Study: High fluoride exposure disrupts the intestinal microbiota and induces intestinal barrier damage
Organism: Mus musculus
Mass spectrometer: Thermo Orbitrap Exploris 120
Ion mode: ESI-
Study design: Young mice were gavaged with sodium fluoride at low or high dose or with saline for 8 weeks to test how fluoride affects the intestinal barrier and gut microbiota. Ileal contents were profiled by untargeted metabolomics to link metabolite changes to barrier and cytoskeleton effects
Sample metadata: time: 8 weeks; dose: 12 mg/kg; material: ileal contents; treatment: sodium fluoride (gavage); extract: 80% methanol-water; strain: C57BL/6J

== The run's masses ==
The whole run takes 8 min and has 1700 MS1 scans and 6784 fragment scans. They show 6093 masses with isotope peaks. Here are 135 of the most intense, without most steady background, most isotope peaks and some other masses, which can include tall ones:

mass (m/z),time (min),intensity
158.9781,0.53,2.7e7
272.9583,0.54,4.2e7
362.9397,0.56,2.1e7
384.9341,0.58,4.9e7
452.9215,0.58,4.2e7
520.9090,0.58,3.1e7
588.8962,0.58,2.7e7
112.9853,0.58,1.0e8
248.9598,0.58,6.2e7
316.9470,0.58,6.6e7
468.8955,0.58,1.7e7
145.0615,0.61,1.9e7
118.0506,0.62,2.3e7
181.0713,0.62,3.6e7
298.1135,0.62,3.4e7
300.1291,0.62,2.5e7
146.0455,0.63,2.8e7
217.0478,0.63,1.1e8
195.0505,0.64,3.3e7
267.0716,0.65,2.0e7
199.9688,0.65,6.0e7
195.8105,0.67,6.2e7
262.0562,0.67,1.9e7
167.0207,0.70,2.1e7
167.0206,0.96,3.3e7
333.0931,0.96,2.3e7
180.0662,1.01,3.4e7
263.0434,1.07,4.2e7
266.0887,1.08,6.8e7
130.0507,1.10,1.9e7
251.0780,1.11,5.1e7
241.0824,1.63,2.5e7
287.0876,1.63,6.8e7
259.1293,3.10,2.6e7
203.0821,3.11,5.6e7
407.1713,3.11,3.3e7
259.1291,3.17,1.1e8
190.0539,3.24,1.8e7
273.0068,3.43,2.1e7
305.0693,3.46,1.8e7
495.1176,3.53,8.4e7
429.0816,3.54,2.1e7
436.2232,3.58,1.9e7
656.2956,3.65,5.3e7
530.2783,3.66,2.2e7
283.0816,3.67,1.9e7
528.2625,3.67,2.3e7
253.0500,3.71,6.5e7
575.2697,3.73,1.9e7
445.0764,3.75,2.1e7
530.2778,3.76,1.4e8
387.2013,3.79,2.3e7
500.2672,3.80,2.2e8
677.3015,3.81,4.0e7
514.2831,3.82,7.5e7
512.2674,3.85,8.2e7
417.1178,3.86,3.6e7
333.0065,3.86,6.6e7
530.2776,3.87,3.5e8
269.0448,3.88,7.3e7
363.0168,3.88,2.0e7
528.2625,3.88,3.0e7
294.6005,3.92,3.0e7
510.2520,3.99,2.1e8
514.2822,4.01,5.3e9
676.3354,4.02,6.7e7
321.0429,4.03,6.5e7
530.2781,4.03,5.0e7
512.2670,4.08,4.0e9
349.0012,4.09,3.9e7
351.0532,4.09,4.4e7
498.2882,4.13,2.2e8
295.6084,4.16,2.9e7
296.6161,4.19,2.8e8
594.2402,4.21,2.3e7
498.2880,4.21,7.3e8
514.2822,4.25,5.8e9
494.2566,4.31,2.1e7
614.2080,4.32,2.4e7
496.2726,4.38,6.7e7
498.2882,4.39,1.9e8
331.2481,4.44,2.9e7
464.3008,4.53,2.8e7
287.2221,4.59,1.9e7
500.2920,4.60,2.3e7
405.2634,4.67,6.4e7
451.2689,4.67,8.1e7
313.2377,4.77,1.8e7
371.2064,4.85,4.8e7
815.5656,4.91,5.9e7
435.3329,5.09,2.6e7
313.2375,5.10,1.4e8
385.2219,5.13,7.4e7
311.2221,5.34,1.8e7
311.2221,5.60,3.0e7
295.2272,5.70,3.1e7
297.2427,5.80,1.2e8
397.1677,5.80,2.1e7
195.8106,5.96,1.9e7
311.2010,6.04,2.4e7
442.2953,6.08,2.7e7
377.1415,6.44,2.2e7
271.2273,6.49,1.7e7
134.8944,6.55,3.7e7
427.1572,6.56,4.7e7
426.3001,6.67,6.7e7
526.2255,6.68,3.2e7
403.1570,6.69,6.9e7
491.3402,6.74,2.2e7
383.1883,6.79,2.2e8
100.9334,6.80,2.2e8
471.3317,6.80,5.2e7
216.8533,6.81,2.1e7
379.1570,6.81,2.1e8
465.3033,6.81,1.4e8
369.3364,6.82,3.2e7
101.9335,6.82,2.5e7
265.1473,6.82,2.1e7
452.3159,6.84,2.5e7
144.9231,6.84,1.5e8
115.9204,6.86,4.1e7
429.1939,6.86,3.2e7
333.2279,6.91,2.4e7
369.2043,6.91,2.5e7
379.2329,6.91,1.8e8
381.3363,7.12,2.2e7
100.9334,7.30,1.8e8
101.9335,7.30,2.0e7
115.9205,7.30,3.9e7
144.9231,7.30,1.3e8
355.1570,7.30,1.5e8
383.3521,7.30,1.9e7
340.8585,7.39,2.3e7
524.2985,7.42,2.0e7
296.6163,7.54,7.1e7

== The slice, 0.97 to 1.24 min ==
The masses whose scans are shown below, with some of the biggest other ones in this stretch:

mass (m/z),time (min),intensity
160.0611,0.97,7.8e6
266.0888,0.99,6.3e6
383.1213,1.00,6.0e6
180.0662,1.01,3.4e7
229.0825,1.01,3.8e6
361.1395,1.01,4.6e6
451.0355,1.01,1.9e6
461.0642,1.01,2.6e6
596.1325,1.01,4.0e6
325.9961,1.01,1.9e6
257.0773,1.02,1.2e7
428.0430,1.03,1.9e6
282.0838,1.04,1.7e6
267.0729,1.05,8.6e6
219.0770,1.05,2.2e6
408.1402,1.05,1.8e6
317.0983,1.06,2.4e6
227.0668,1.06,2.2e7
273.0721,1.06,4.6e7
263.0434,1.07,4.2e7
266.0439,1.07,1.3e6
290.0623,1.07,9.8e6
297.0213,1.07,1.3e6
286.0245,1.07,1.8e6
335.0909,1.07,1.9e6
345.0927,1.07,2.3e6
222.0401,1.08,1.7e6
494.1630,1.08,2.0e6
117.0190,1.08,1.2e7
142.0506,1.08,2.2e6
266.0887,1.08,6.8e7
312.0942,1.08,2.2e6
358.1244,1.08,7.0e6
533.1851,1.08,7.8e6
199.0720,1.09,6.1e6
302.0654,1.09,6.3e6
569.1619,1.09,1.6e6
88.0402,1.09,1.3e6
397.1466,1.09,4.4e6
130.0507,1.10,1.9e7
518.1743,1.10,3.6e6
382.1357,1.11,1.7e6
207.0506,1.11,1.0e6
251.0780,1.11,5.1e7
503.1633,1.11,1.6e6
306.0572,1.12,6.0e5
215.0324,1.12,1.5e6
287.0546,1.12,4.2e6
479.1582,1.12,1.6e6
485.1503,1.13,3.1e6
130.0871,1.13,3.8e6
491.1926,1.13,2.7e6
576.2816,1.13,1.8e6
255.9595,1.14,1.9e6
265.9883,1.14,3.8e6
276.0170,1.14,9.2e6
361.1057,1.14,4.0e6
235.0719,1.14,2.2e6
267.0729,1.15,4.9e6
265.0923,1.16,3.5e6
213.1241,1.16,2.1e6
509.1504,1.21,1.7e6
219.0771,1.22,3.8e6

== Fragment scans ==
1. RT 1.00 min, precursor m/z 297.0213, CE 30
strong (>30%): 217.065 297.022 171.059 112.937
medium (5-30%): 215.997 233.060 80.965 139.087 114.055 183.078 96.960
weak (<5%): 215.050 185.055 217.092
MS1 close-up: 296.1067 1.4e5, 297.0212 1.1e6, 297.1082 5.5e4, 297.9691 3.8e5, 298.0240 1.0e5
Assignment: Likely formula C8H14N2O6S2 ([M-H]-, ion C8H13N2O6S2-). Confidence 1.00. Class: Carboxylic acids and derivatives.
Chance of each structure for C8H14N2O6S2 [M-H]-:
  NC(CSS(=O)(=O)O)C(=O)N1CCCC1C(=O)O (in silico): 0.22
  not listed: 0.78
Peak formulas, by exact mass:
  80.965 = HO3S-
  96.960 = HO4S-
  112.937 = HO3S2-
  114.055 = C5H8NO2-
  139.087 = C7H11N2O-
  171.059 = C7H11N2OS-
  183.078 = C8H11N2O3-
  215.050 = C8H11N2O3S- loss of H2O3S
  215.997 = C7H6NO5S-
  217.065 = C8H13N2O3S- loss of SO3
  233.060 = C8H13N2O4S- loss of O2S
  297.022 = C8H13N2O6S2- (precursor)

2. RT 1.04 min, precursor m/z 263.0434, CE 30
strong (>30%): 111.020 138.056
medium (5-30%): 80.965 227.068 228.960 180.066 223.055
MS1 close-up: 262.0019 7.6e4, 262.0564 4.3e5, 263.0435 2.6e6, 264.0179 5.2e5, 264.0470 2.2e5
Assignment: [M+Cl]- of C9H12N2O5; best candidate, uncertain: deoxyuridine, O=c1ccn(C2CC(O)C(CO)O2)c(=O)[nH]1. Confidence 0.64.
Chance of each structure for C9H12N2O5 [M+Cl]-:
  deoxyuridine, O=c1ccn(C2CC(O)C(CO)O2)c(=O)[nH]1: 0.64
  CC1OC(n2ccc(=O)[nH]c2=O)C(O)C1O: 0.15
  O=c1ccn(C2COC(CO)C2O)c(=O)[nH]1: 0.03
  O=c1ccn(C2OC(CO)C2CO)c(=O)[nH]1: 0.03
  not listed: 0.15
Peak formulas, by exact mass:
  111.020 = C4H3N2O2-
  138.056 = C7H8NO2-
  180.066 = C9H10NO3- loss of H2ClNO2
  227.068 = C9H11N2O5- loss of HCl

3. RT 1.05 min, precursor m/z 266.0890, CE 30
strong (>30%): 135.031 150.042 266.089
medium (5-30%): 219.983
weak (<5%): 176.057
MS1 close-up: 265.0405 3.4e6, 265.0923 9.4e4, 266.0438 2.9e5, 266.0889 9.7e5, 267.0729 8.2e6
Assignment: Ion formula C10H12N5O4-; adduct and structure open. Confidence 1.00.
Peak formulas, by exact mass:
  135.031 = C5H3N4O-
  150.042 = C5H4N5O-
  176.057 = C7H6N5O- loss of C3H6O3
  266.089 = C10H12N5O4- (precursor)

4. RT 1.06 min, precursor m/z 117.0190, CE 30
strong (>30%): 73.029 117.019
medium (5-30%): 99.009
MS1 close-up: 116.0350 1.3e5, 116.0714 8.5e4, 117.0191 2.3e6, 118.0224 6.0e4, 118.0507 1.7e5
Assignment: Likely formula C4H6O4 ([M-H]-, ion C4H5O4-). Confidence 1.00.
Chance of each structure for C4H6O4 [M-H]-:
  Succinic acid, O=C(O)CCC(=O)O: 0.31
  not listed: 0.69
Peak formulas, by exact mass:
  73.029 = C3H5O2- loss of CO2
  99.009 = C4H3O3- loss of H2O
  117.019 = C4H5O4- (precursor)

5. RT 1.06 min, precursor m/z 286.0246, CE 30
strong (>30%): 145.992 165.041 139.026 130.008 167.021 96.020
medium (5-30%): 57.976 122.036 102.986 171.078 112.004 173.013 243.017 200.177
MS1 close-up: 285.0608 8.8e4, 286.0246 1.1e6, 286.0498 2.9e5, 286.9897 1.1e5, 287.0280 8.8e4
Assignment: Best formula C8H9N5O5S as [M-H]-; not identified further.
Peak formulas, by exact mass:
  57.976 = CNS-
  96.020 = C3H2N3O-
  102.986 = C3H3O2S-
  112.004 = C4H2NO3-
  122.036 = C5H4N3O-
  130.008 = C3H4N3OS-
  139.026 = C4H3N4O2-
  145.992 = C4H4NO3S-
  165.041 = C6H5N4O2-
  167.021 = C5H3N4O3-
  173.013 = C4H5N4O2S-

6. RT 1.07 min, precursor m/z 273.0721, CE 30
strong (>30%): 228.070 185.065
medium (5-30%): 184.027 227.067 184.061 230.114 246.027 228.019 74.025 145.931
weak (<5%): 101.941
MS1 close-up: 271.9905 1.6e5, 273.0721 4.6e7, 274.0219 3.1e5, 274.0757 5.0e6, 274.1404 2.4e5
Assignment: Comes out with scan 2, and the two masses fit one molecule, C9H12N2O5, as [M+Cl]- there and [M+HCOO]- here. The ion is then C10H13N2O7-.

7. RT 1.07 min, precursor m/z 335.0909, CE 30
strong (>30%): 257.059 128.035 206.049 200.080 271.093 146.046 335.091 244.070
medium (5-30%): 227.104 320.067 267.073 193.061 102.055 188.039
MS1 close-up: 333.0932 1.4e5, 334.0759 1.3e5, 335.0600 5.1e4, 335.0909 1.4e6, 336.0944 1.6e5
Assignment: Likely formula C12H20N2O7S ([M-H]-, ion C12H19N2O7S-). Confidence 1.00.
Chance of each structure for C12H20N2O7S [M-H]-:
  CC(=O)NC(CCS(C)=O)C(=O)NC(CCC(=O)O)C(=O)O (in silico): 0.18
  not listed: 0.82
Peak formulas, by exact mass:
  102.055 = C4H8NO2-
  128.035 = C5H6NO3-
  146.046 = C5H8NO4-
  188.039 = C7H10NO3S-
  193.061 = C9H9N2O3-
  200.080 = C8H12N2O4-•
  206.049 = C7H12NO4S-
  227.104 = C10H15N2O4-
  244.070 = C9H12N2O6-•
  257.059 = C10H13N2O4S- loss of C2H6O3
  271.093 = C11H15N2O6- loss of CH4OS
  320.067 = C11H16N2O7S-•
  335.091 = C12H19N2O7S- (precursor)

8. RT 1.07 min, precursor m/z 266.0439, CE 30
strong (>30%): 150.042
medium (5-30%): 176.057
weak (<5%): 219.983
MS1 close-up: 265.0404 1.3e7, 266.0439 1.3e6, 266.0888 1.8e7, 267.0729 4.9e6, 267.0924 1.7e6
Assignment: Formula: undetermined. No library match. The spectrum may be mixed.

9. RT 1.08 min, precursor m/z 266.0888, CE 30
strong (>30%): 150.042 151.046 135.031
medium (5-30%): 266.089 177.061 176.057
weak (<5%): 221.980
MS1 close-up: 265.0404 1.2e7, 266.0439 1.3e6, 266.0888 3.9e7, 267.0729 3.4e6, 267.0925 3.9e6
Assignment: Likely formula C10H13N5O4 ([M-H]-, ion C10H12N5O4-). Confidence 1.00. Class: Purine nucleosides.
Peak formulas, by exact mass:
  135.031 = C5H3N4O-
  150.042 = C5H4N5O-
  176.057 = C7H6N5O- loss of C3H6O3
  266.089 = C10H12N5O4- (precursor)

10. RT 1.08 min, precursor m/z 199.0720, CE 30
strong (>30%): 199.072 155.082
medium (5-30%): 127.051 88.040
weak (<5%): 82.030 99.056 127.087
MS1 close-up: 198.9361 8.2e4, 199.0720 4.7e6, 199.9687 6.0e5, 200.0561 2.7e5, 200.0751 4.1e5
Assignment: Ion formula C8H11N2O4-; adduct and structure open. Confidence 1.00.
Peak formulas, by exact mass:
  82.030 = C4H4NO-
  88.040 = C3H6NO2-
  99.056 = C4H7N2O-
  127.051 = C5H7N2O2- loss of C3H4O2
  127.087 = C6H11N2O- loss of C2O3
  155.082 = C7H11N2O2- loss of CO2
  199.072 = C8H11N2O4- (precursor)

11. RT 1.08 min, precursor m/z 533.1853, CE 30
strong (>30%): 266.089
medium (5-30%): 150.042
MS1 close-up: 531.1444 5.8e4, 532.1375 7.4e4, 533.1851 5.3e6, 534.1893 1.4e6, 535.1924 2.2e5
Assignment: Elutes with scan 9, and the two masses fit one molecule, C10H13N5O4, as [M-H]- there and [2M-H]- here. So this ion is probably C20H25N10O8-.
Peak formulas, by exact mass:
  150.042 = C5H4N5O-
  266.089 = C10H12N5O4-

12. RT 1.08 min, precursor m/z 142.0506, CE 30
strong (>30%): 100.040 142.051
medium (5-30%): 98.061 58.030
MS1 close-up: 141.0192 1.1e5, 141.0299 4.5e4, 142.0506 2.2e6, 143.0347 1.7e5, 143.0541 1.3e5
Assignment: Likely formula C6H9NO3 ([M-H]-, ion C6H8NO3-). Confidence 0.99. Class: Carboxylic acids and derivatives.
Chance of each structure for C6H9NO3 [M-H]-:
  1-acetylazetidine-2-carboxylic acid, CC(=O)N1CCC1C(=O)O: 0.18
  1-acetamidocyclopropane-1-carboxylic acid, CC(=O)NC1(C(=O)O)CC1: 0.06
  2-acetamidobut-2-enoic acid, CC=C(NC(C)=O)C(=O)O: 0.04
  not listed: 0.72
Peak formulas, by exact mass:
  58.030 = C2H4NO- loss of C4H4O2
  98.061 = C5H8NO- loss of CO2
  100.040 = C4H6NO2- loss of C2H2O
  142.051 = C6H8NO3- (precursor)

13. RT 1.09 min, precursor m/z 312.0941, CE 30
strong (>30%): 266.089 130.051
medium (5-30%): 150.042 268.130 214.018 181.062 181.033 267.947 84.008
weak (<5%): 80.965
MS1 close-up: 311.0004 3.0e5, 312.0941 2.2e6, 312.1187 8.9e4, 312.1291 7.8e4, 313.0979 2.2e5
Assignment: Comes out with scan 9, and together they fit one molecule, C10H13N5O4, as [M-H]- there and [M+HCOO]- here. So this ion is probably C11H14N5O6-.
Peak formulas, by exact mass:
  84.008 = C3H2NO2-
  130.051 = C5H8NO3-
  150.042 = C5H4N5O-
  181.062 = C8H9N2O3-
  266.089 = C10H12N5O4- loss of CH2O2

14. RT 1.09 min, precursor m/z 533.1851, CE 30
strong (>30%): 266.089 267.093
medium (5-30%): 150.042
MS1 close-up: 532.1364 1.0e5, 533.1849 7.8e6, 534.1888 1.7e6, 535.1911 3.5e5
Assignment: Comes out with scan 9, and together they fit one molecule, C10H13N5O4, as [M-H]- there and [2M-H]- here. So this ion is probably C20H25N10O8-.
Peak formulas, by exact mass:
  150.042 = C5H4N5O-
  266.089 = C10H12N5O4-

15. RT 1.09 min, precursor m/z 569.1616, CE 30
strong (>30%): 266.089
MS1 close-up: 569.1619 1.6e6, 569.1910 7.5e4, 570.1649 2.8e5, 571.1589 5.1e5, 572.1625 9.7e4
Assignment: Ion formula C20H26ClN10O8-; adduct and structure open. This ion alone may not settle the call. Confidence 0.96.

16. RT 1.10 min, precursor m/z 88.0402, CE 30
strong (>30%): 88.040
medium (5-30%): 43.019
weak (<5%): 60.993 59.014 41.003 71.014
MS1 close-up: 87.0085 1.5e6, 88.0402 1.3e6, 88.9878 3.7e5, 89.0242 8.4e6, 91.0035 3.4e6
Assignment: Elutes with scan 10, whose fragments include this mass, so it may be a piece formed before the scan. From this scan alone: Ion formula C3H6NO2-; adduct and structure open. Confidence 1.00.
Peak formulas, by exact mass:
  41.003 = C2HO- loss of CH5NO
  43.019 = C2H3O- loss of CH3NO
  59.014 = C2H3O2- loss of CH3N
  71.014 = C3H3O2- loss of NH3
  88.040 = C3H6NO2- (precursor)

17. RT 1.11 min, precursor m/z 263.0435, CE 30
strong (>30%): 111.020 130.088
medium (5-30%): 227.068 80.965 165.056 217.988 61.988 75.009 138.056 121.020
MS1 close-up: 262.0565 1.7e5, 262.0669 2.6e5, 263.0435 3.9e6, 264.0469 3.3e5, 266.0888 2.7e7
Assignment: Ion formula C9H12ClN2O5-; adduct and structure open. Confidence 0.99. Class: Pyrimidine nucleosides.
Peak formulas, by exact mass:
  75.009 = C2H3O3-
  111.020 = C4H3N2O2-
  130.088 = C6H12NO2-
  138.056 = C7H8NO2-
  165.056 = C9H9O3- loss of H3ClN2O2

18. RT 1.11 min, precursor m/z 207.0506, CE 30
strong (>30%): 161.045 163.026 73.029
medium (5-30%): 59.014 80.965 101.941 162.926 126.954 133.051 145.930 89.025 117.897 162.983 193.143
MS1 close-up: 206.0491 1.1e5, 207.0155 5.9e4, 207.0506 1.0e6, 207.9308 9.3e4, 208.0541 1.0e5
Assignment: Ion formula C7H11O7-; adduct and structure open. Confidence 0.99.
Peak formulas, by exact mass:
  59.014 = C2H3O2-
  73.029 = C3H5O2-
  89.025 = C3H5O3-
  133.051 = C5H9O4- loss of C2H2O3
  161.045 = C6H9O5- loss of CH2O2

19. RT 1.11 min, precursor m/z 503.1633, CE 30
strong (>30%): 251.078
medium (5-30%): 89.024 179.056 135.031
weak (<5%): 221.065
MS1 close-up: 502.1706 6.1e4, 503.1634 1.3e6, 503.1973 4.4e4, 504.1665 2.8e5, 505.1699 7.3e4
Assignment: Ion formula C20H23N8O8-; adduct and structure open. Confidence 0.98.
Peak formulas, by exact mass:
  89.024 = C3H5O3-
  135.031 = C5H3N4O-
  251.078 = C10H11N4O4-

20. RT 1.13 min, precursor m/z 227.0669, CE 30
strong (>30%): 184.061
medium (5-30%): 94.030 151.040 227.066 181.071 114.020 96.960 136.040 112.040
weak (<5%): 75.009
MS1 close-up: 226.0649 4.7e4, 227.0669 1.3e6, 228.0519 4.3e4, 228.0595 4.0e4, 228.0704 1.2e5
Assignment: Elutes with scan 2, and the two masses fit one molecule, C9H12N2O5, as [M+Cl]- there and [M-H]- here. The ion is then C9H11N2O5-.
Peak formulas, by exact mass:
  75.009 = C2H3O3-
  94.030 = C5H4NO-
  112.040 = C5H6NO2-
  114.020 = C4H4NO3-
  136.040 = C7H6NO2- loss of C2H5NO3
  151.040 = C8H7O3- loss of CH4N2O2
  184.061 = C8H10NO4- loss of HNCO
  227.066 = C9H11N2O5- (precursor)

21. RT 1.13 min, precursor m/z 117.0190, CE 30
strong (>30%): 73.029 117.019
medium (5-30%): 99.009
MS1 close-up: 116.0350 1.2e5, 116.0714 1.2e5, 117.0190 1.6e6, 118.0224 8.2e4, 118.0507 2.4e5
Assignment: Ion formula C4H5O4-; adduct and structure open. Confidence 1.00.
Peak formulas, by exact mass:
  73.029 = C3H5O2- loss of CO2
  99.009 = C4H3O3- loss of H2O
  117.019 = C4H5O4- (precursor)

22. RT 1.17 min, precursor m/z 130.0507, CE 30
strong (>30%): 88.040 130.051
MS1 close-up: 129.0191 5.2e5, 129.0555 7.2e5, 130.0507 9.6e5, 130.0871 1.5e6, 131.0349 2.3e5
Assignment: Likely formula C5H9NO3 ([M-H]-, ion C5H8NO3-). Confidence 0.97. Class: Carboxylic acids and derivatives.
Chance of each structure for C5H9NO3 [M-H]-:
  N-acetylalanine, CC(=O)NC(C)C(=O)O: 0.50
  N-Acetyl-beta-alanine, CC(=O)NCCC(=O)O: 0.17
  not listed: 0.33
Peak formulas, by exact mass:
  88.040 = C3H6NO2- loss of C2H2O
  130.051 = C5H8NO3- (precursor)

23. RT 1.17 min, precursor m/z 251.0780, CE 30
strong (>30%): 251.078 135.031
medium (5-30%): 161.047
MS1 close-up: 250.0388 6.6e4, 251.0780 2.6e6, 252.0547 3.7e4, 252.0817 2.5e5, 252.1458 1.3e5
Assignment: [M-H]- of C10H12N4O4; best candidate, uncertain: Deoxyinosine, O=c1[nH]cnc2c1ncn2C1CC(O)C(CO)O1. Confidence 0.61. Class: Purine nucleosides.
Chance of each structure for C10H12N4O4 [M-H]-:
  Deoxyinosine, O=c1[nH]cnc2c1ncn2C1CC(O)C(CO)O1: 0.61
  1-[4-hydroxy-5-(hydroxymethyl)oxolan-2-yl]-7H-purin-6-one, O=c1c2[nH]cnc2ncn1C1CC(O)C(CO)O1: 0.03
  not listed: 0.36
Peak formulas, by exact mass:
  135.031 = C5H3N4O-
  161.047 = C7H5N4O- loss of C3H6O3
  251.078 = C10H11N4O4- (precursor)

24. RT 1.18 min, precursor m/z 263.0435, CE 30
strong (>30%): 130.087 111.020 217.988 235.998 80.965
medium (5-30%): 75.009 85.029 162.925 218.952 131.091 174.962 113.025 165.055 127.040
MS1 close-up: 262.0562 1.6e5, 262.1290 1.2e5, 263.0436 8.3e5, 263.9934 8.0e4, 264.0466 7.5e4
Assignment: Ion formula C9H12ClN2O5-; adduct and structure open. Confidence 0.99. Class: Pyrimidine nucleosides.
Peak formulas, by exact mass:
  75.009 = C2H3O3-
  85.029 = C4H5O2-
  111.020 = C4H3N2O2-
  127.040 = C6H7O3-
  130.087 = C6H12NO2-
  165.055 = C9H9O3- loss of H3ClN2O2

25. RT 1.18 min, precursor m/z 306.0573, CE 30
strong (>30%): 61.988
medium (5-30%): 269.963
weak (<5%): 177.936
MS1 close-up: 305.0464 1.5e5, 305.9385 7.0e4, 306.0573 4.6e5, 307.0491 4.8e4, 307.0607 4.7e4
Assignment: Formula candidates: C9H12N3O9- 0.71; C15H10F2NO4- 0.16. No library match.

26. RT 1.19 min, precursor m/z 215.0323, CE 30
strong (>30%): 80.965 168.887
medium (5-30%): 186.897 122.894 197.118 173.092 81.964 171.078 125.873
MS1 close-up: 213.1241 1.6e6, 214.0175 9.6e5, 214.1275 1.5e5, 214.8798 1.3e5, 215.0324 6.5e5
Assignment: Reads as inorganic or metal-containing ion. Confidence 0.80.

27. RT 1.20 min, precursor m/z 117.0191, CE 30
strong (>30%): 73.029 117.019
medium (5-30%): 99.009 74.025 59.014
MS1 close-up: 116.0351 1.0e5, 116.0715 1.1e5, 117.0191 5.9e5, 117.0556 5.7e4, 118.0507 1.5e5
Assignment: Ion formula C4H5O4-; adduct and structure open. Confidence 1.00.
Peak formulas, by exact mass:
  59.014 = C2H3O2- loss of C2H2O2
  73.029 = C3H5O2- loss of CO2
  99.009 = C4H3O3- loss of H2O
  117.019 = C4H5O4- (precursor)

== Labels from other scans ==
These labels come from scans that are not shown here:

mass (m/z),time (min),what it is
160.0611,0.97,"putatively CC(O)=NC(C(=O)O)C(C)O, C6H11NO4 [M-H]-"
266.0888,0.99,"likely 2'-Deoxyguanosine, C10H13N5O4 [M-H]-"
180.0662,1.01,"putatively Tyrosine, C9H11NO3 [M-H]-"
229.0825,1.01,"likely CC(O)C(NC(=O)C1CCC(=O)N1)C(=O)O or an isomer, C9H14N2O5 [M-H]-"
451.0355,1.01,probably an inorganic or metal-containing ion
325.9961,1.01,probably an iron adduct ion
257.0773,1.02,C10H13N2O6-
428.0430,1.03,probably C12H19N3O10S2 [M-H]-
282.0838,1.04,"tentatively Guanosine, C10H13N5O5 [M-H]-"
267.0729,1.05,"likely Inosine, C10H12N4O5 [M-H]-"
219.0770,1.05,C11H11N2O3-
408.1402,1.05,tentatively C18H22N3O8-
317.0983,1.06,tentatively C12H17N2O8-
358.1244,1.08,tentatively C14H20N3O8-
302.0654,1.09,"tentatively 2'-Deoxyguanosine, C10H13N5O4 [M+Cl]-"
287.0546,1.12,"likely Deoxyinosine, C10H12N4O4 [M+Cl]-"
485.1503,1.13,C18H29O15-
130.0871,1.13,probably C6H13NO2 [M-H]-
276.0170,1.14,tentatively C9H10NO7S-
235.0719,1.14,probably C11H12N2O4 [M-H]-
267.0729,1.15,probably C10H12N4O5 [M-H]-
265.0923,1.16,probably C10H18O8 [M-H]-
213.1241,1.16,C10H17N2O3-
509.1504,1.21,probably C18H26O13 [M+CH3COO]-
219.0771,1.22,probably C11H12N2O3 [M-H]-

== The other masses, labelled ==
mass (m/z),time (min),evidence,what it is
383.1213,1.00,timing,probably [2M+Na-2H]- of the molecule that gives 180.0662 (putatively Tyrosine)
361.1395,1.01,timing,probably [2M-H]- of the molecule that gives 180.0662 (putatively Tyrosine)
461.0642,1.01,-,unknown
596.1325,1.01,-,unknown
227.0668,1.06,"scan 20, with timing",probably [M-H]- of the molecule that gives 263.0434 (tentatively deoxyuridine)
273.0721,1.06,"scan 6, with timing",probably [M+HCOO]- of the molecule that gives 263.0434 (tentatively deoxyuridine)
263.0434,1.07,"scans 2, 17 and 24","tentatively deoxyuridine, C9H12N2O5 [M+Cl]-"
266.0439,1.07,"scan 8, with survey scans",probably an isotope peak of 263.0434
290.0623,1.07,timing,probably [M+NO3]- of the molecule that gives 263.0434 (tentatively deoxyuridine)
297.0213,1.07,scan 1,probably C8H14N2O6S2 [M-H]-
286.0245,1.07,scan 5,probably C8H9N5O5S [M-H]-
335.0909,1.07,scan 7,probably C12H20N2O7S [M-H]-
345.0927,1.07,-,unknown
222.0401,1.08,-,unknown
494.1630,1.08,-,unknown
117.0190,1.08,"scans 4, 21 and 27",probably C4H6O4 [M-H]-
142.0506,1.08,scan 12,probably C6H9NO3 [M-H]-
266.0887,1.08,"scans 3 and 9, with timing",probably [M-H]- of the molecule that gives 302.0654 (tentatively 2'-Deoxyguanosine)
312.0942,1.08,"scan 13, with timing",probably [M+HCOO]- of the molecule that gives 302.0654 (tentatively 2'-Deoxyguanosine)
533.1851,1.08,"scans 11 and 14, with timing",probably [2M-H]- of the molecule that gives 302.0654 (tentatively 2'-Deoxyguanosine)
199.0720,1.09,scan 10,C8H11N2O4-
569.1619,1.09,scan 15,probably C20H26ClN10O8-
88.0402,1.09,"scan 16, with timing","C3H6NO2-, probably an in-source fragment of the molecule that gives 199.0720 (C8H11N2O4-)"
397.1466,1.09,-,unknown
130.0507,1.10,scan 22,probably C5H9NO3 [M-H]-
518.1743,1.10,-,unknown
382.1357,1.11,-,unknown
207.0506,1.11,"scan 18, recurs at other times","C7H11O7- (perhaps background, or a peak's tail)"
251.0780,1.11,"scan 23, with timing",probably [M-H]- of the molecule that gives 287.0546 (likely Deoxyinosine)
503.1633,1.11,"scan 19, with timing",probably [2M-H]- of the molecule that gives 287.0546 (likely Deoxyinosine)
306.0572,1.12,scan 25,unknown
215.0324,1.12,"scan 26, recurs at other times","probably an inorganic or metal-containing ion (perhaps background, or a peak's tail)"
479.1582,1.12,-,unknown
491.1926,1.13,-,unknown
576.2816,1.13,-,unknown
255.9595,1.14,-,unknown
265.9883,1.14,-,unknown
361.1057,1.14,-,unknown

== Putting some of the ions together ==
- At 1.01 min, 3 masses probably come from one molecule, putatively Tyrosine (C9H11NO3): 180.0662 [M-H]-, 361.1395 [2M-H]- and 383.1213 [2M+Na-2H]-.
- At 1.07 min, 4 masses probably come from one molecule, tentatively deoxyuridine (C9H12N2O5): 263.0434 [M+Cl]-, 227.0668 [M-H]-, 273.0721 [M+HCOO]- and 290.0623 [M+NO3]-.
- At 1.09 min, 4 masses probably come from one molecule, tentatively 2'-Deoxyguanosine (C10H13N5O4): 302.0654 [M+Cl]-, 266.0887 [M-H]-, 312.0942 [M+HCOO]- and 533.1851 [2M-H]-.
- At 1.12 min, 3 masses probably come from one molecule, likely Deoxyinosine (C10H12N4O4): 287.0546 [M+Cl]-, 251.0780 [M-H]- and 503.1633 [2M-H]-.